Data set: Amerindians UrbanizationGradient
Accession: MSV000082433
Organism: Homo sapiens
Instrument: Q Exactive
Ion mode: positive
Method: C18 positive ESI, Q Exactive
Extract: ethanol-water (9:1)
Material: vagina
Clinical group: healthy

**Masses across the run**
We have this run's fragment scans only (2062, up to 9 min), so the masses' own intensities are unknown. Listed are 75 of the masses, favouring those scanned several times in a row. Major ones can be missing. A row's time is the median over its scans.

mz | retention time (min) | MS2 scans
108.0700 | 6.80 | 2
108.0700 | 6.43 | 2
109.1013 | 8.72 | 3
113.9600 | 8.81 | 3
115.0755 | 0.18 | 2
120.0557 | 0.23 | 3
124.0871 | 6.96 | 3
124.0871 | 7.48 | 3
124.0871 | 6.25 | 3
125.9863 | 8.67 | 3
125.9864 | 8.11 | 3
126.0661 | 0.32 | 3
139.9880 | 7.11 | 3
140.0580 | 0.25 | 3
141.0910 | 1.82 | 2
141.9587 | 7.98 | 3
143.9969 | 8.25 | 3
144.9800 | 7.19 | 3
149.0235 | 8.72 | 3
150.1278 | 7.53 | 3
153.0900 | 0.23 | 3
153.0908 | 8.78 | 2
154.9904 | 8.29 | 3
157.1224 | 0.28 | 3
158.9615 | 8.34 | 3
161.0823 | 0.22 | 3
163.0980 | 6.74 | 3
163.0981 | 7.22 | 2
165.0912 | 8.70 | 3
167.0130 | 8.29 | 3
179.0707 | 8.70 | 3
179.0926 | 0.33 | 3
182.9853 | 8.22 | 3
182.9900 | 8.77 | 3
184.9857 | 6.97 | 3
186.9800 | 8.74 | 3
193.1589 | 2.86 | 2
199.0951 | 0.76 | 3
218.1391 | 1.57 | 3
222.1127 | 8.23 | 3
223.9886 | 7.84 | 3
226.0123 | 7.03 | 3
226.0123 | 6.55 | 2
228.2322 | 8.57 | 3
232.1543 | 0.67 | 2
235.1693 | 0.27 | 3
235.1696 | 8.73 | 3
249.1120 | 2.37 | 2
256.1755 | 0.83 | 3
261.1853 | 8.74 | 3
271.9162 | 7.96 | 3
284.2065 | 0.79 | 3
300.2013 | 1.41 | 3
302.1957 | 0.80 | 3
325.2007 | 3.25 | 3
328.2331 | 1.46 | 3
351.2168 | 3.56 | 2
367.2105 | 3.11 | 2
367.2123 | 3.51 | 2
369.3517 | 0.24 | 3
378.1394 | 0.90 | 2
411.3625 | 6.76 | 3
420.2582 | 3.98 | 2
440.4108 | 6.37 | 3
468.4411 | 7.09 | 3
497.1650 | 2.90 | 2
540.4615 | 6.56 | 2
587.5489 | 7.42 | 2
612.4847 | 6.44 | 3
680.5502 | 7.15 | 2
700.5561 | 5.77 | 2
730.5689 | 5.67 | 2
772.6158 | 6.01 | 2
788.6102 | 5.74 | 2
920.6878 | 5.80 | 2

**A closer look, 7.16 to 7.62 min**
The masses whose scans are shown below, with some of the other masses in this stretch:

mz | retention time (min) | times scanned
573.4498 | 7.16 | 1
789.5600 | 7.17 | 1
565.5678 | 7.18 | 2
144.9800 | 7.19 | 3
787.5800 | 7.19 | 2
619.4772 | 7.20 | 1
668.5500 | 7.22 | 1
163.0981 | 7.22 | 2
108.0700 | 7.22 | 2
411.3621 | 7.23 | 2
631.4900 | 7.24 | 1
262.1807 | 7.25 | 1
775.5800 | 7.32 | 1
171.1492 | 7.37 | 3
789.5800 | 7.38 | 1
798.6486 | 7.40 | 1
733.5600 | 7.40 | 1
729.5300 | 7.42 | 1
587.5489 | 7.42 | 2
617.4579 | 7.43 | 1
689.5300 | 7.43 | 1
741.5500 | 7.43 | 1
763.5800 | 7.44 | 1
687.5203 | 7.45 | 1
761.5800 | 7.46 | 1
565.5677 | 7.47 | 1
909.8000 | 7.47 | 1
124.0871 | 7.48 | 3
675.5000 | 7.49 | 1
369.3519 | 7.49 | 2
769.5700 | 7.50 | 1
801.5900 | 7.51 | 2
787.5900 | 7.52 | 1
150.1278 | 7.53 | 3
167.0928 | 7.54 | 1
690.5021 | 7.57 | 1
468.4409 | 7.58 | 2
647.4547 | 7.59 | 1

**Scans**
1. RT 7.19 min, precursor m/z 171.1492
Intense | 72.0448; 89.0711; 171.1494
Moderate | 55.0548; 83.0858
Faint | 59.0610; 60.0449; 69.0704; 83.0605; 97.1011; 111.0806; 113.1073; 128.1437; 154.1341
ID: Ion C9H19N2O+, likely [M+H]+ of C9H18N2O; structure open.
Chance of each structure for C9H18N2O [M+H]+:
3-Cyclohexyl-1,1-dimethylurea, CN(C)C(=O)NC1CCCCC1 28%
other 72%
Peak assignments:
55.0548 = C4H7+ (C5H12N2O lost)
69.0704 = C5H9+ (C4H10N2O lost)
72.0448 = C3H6NO+ (C6H13N lost)
83.0858 = C6H11+ (C3H8N2O lost)
89.0711 = C3H9N2O+ (C6H10 lost)
171.1494 = precursor

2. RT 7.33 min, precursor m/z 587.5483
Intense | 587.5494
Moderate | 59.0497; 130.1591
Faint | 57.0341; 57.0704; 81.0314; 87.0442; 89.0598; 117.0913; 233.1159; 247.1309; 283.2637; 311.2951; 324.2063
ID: [M+Na]+ of C36H72N2O2; a weak lead is N-[2-(hexadecanoylamino)ethyl]octadecanamide, CCCCCCCCCCCCCCCCCC(=O)NCCNC(=O)CCCCCCCCCCCCCCC or something close to it. Another ion of the same compound would help confirm this.
Peak assignments:
57.0341 = C3H5O+
57.0704 = C4H9+
59.0497 = C3H7O+
81.0314 = C3H6NaO+
87.0442 = C4H7O2+
117.0913 = C6H13O2+
130.1591 = C8H20N+
283.2637 = C18H35O2+
311.2951 = C20H39O2+
587.5494 = precursor

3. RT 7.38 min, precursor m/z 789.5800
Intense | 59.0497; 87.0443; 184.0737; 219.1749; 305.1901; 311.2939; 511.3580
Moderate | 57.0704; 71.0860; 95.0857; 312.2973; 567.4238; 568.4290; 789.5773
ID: Low-mass fragments fit 95.0857 C7H11+, 87.0443 C4H7O2+, 71.0860 C5H11+, 59.0497 C3H7O+, 57.0704 C4H9+.

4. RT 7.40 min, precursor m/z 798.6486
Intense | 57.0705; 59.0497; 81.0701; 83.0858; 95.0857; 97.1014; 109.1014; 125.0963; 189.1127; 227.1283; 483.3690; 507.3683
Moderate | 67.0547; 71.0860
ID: Ion C46H88NO9+, likely [M+NH4]+ of C46H84O9; structure open.
Peak assignments:
57.0705 = C4H9+
59.0497 = C3H7O+
67.0547 = C5H7+
71.0860 = C5H11+
81.0701 = C6H9+
83.0858 = C6H11+
95.0857 = C7H11+
97.1014 = C7H13+
109.1014 = C8H13+
125.0963 = C8H13O+
189.1127 = C9H17O4+
227.1283 = C12H19O4+
483.3690 = C28H51O6+

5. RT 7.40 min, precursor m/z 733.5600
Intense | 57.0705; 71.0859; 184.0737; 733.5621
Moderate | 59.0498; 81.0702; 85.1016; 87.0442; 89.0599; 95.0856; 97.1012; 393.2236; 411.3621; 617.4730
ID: Low-mass fragments fit 97.1012 C7H13+, 95.0856 C7H11+, 89.0599 C4H9O2+, 87.0442 C4H7O2+, 85.1016 C6H13+, 81.0702 C6H9+, 71.0859 C5H11+, 59.0498 C3H7O+, 57.0705 C4H9+.

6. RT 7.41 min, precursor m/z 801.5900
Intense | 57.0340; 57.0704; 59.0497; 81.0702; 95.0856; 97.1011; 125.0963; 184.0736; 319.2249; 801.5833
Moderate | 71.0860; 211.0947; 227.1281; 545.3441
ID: Low-mass fragments fit 97.1011 C7H13+, 95.0856 C7H11+, 81.0702 C6H9+, 71.0860 C5H11+, 59.0497 C3H7O+, 57.0704 C4H9+, 57.0340 C3H5O+.

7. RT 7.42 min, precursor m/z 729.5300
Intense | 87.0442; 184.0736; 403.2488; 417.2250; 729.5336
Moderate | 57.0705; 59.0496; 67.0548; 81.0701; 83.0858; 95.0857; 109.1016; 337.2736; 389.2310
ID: Low-mass fragments fit 109.1016 C8H13+, 95.0857 C7H11+, 87.0442 C4H7O2+, 83.0858 C6H11+, 81.0701 C6H9+, 67.0548 C5H7+, 59.0496 C3H7O+, 57.0705 C4H9+.

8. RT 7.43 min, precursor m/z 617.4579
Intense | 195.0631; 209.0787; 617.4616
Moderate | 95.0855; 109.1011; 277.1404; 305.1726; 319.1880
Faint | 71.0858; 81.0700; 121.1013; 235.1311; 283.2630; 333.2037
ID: Low-mass fragments fit 109.1011 C8H13+, 95.0855 C7H11+.

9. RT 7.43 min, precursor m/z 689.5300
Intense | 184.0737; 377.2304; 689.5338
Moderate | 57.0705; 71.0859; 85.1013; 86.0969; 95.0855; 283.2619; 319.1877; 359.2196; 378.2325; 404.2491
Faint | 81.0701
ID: Low-mass fragments fit 95.0855 C7H11+, 86.0969 C5H12N+, 85.1013 C6H13+, 71.0859 C5H11+, 57.0705 C4H9+.

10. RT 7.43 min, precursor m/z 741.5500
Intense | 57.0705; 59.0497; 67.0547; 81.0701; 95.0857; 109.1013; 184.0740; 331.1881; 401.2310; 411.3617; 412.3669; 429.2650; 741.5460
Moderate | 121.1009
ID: Low-mass fragments fit 109.1013 C8H13+, 95.0857 C7H11+, 81.0701 C6H9+, 67.0547 C5H7+, 59.0497 C3H7O+, 57.0705 C4H9+.

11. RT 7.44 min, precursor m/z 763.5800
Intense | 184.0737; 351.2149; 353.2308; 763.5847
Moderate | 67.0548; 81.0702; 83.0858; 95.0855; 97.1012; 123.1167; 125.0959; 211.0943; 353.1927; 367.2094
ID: Low-mass fragments fit 123.1167 C9H15+, 97.1012 C7H13+, 95.0855 C7H11+, 83.0858 C6H11+, 81.0702 C6H9+, 67.0548 C5H7+.

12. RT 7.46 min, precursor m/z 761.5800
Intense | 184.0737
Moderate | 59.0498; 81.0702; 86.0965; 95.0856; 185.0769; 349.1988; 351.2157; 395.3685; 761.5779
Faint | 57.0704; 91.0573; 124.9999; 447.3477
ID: Composition C41H82N2O8P+; not identified further. Class: Glycerophospholipids.
Peak assignments:
57.0704 = C4H9+
59.0498 = C3H7O+
81.0702 = C6H9+
86.0965 = C5H12N+
95.0856 = C7H11+
184.0737 = C5H15NO4P+
351.2157 = C20H31O5+
395.3685 = C29H47+
761.5779 = precursor

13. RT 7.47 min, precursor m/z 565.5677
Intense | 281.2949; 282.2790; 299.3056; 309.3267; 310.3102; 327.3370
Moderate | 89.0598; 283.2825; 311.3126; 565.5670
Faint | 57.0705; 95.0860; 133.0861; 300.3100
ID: Comes out with scan 2, and together they fit one molecule, C36H72N2O2, as [M+Na]+ there and [M+H]+ here. Likely N-[2-(hexadecanoylamino)ethyl]octadecanamide, CCCCCCCCCCCCCCCCCC(=O)NCCNC(=O)CCCCCCCCCCCCCCC or a close isomer (C36H72N2O2, [M+H]+). Class: Fatty Acyls.
Peak assignments:
281.2949 = C18H37N2+
282.2790 = C18H36NO+
299.3056 = C18H39N2O+
309.3267 = C20H41N2+
310.3102 = C20H40NO+
327.3370 = C20H43N2O+
565.5670 = precursor

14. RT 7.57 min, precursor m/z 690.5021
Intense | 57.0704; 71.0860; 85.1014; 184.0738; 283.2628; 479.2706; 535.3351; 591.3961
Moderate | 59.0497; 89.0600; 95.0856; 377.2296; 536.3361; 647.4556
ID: Low-mass fragments fit 95.0856 C7H11+, 89.0600 C4H9O2+, 85.1014 C6H13+, 71.0860 C5H11+, 59.0497 C3H7O+, 57.0704 C4H9+.

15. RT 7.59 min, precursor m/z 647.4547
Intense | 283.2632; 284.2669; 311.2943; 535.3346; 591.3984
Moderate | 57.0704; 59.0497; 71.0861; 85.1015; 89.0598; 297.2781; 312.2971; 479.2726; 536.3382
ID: Low-mass fragments fit 89.0598 C4H9O2+, 85.1015 C6H13+, 71.0861 C5H11+, 59.0497 C3H7O+, 57.0704 C4H9+.

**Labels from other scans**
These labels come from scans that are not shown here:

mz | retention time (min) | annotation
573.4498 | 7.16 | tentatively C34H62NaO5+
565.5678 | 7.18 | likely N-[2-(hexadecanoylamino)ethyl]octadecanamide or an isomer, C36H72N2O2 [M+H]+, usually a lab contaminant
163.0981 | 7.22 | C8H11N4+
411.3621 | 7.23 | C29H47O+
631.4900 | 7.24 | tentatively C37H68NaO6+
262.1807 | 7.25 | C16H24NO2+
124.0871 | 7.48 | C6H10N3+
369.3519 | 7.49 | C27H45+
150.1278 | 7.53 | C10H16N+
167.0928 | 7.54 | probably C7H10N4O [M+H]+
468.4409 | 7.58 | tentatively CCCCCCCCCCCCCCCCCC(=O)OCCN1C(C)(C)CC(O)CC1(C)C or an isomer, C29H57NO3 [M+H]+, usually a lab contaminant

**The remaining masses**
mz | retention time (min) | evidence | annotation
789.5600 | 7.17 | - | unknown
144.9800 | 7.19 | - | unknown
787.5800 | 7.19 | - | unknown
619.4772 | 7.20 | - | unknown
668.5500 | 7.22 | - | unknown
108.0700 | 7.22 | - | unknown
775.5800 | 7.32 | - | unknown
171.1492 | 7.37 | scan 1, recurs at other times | probably C9H18N2O [M+H]+ (perhaps background, or a peak's tail)
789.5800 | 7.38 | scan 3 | unknown
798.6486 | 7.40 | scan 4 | probably C46H84O9 [M+NH4]+
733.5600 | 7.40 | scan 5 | unknown
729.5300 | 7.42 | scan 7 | unknown
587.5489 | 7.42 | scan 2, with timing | probably [M+Na]+ of the molecule that gives 565.5677 (likely N-[2-(hexadecanoylamino)ethyl]octadecanamide or an isomer), usually a lab contaminant
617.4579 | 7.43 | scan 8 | unknown
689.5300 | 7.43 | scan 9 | unknown
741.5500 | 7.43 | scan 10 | unknown
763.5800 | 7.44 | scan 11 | unknown
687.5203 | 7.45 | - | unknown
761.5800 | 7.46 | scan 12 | C41H82N2O8P+
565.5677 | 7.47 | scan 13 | likely N-[2-(hexadecanoylamino)ethyl]octadecanamide or an isomer, C36H72N2O2 [M+H]+, usually a lab contaminant
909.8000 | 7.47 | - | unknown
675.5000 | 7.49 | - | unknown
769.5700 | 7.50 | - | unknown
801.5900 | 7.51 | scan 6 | unknown
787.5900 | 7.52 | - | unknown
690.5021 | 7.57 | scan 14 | unknown
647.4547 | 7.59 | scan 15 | unknown

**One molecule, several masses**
- At 7.47 min, 2 masses probably come from one molecule, likely N-[2-(hexadecanoylamino)ethyl]octadecanamide or an isomer (C36H72N2O2), usually a lab contaminant: 565.5677 [M+H]+ and 587.5489 [M+Na]+.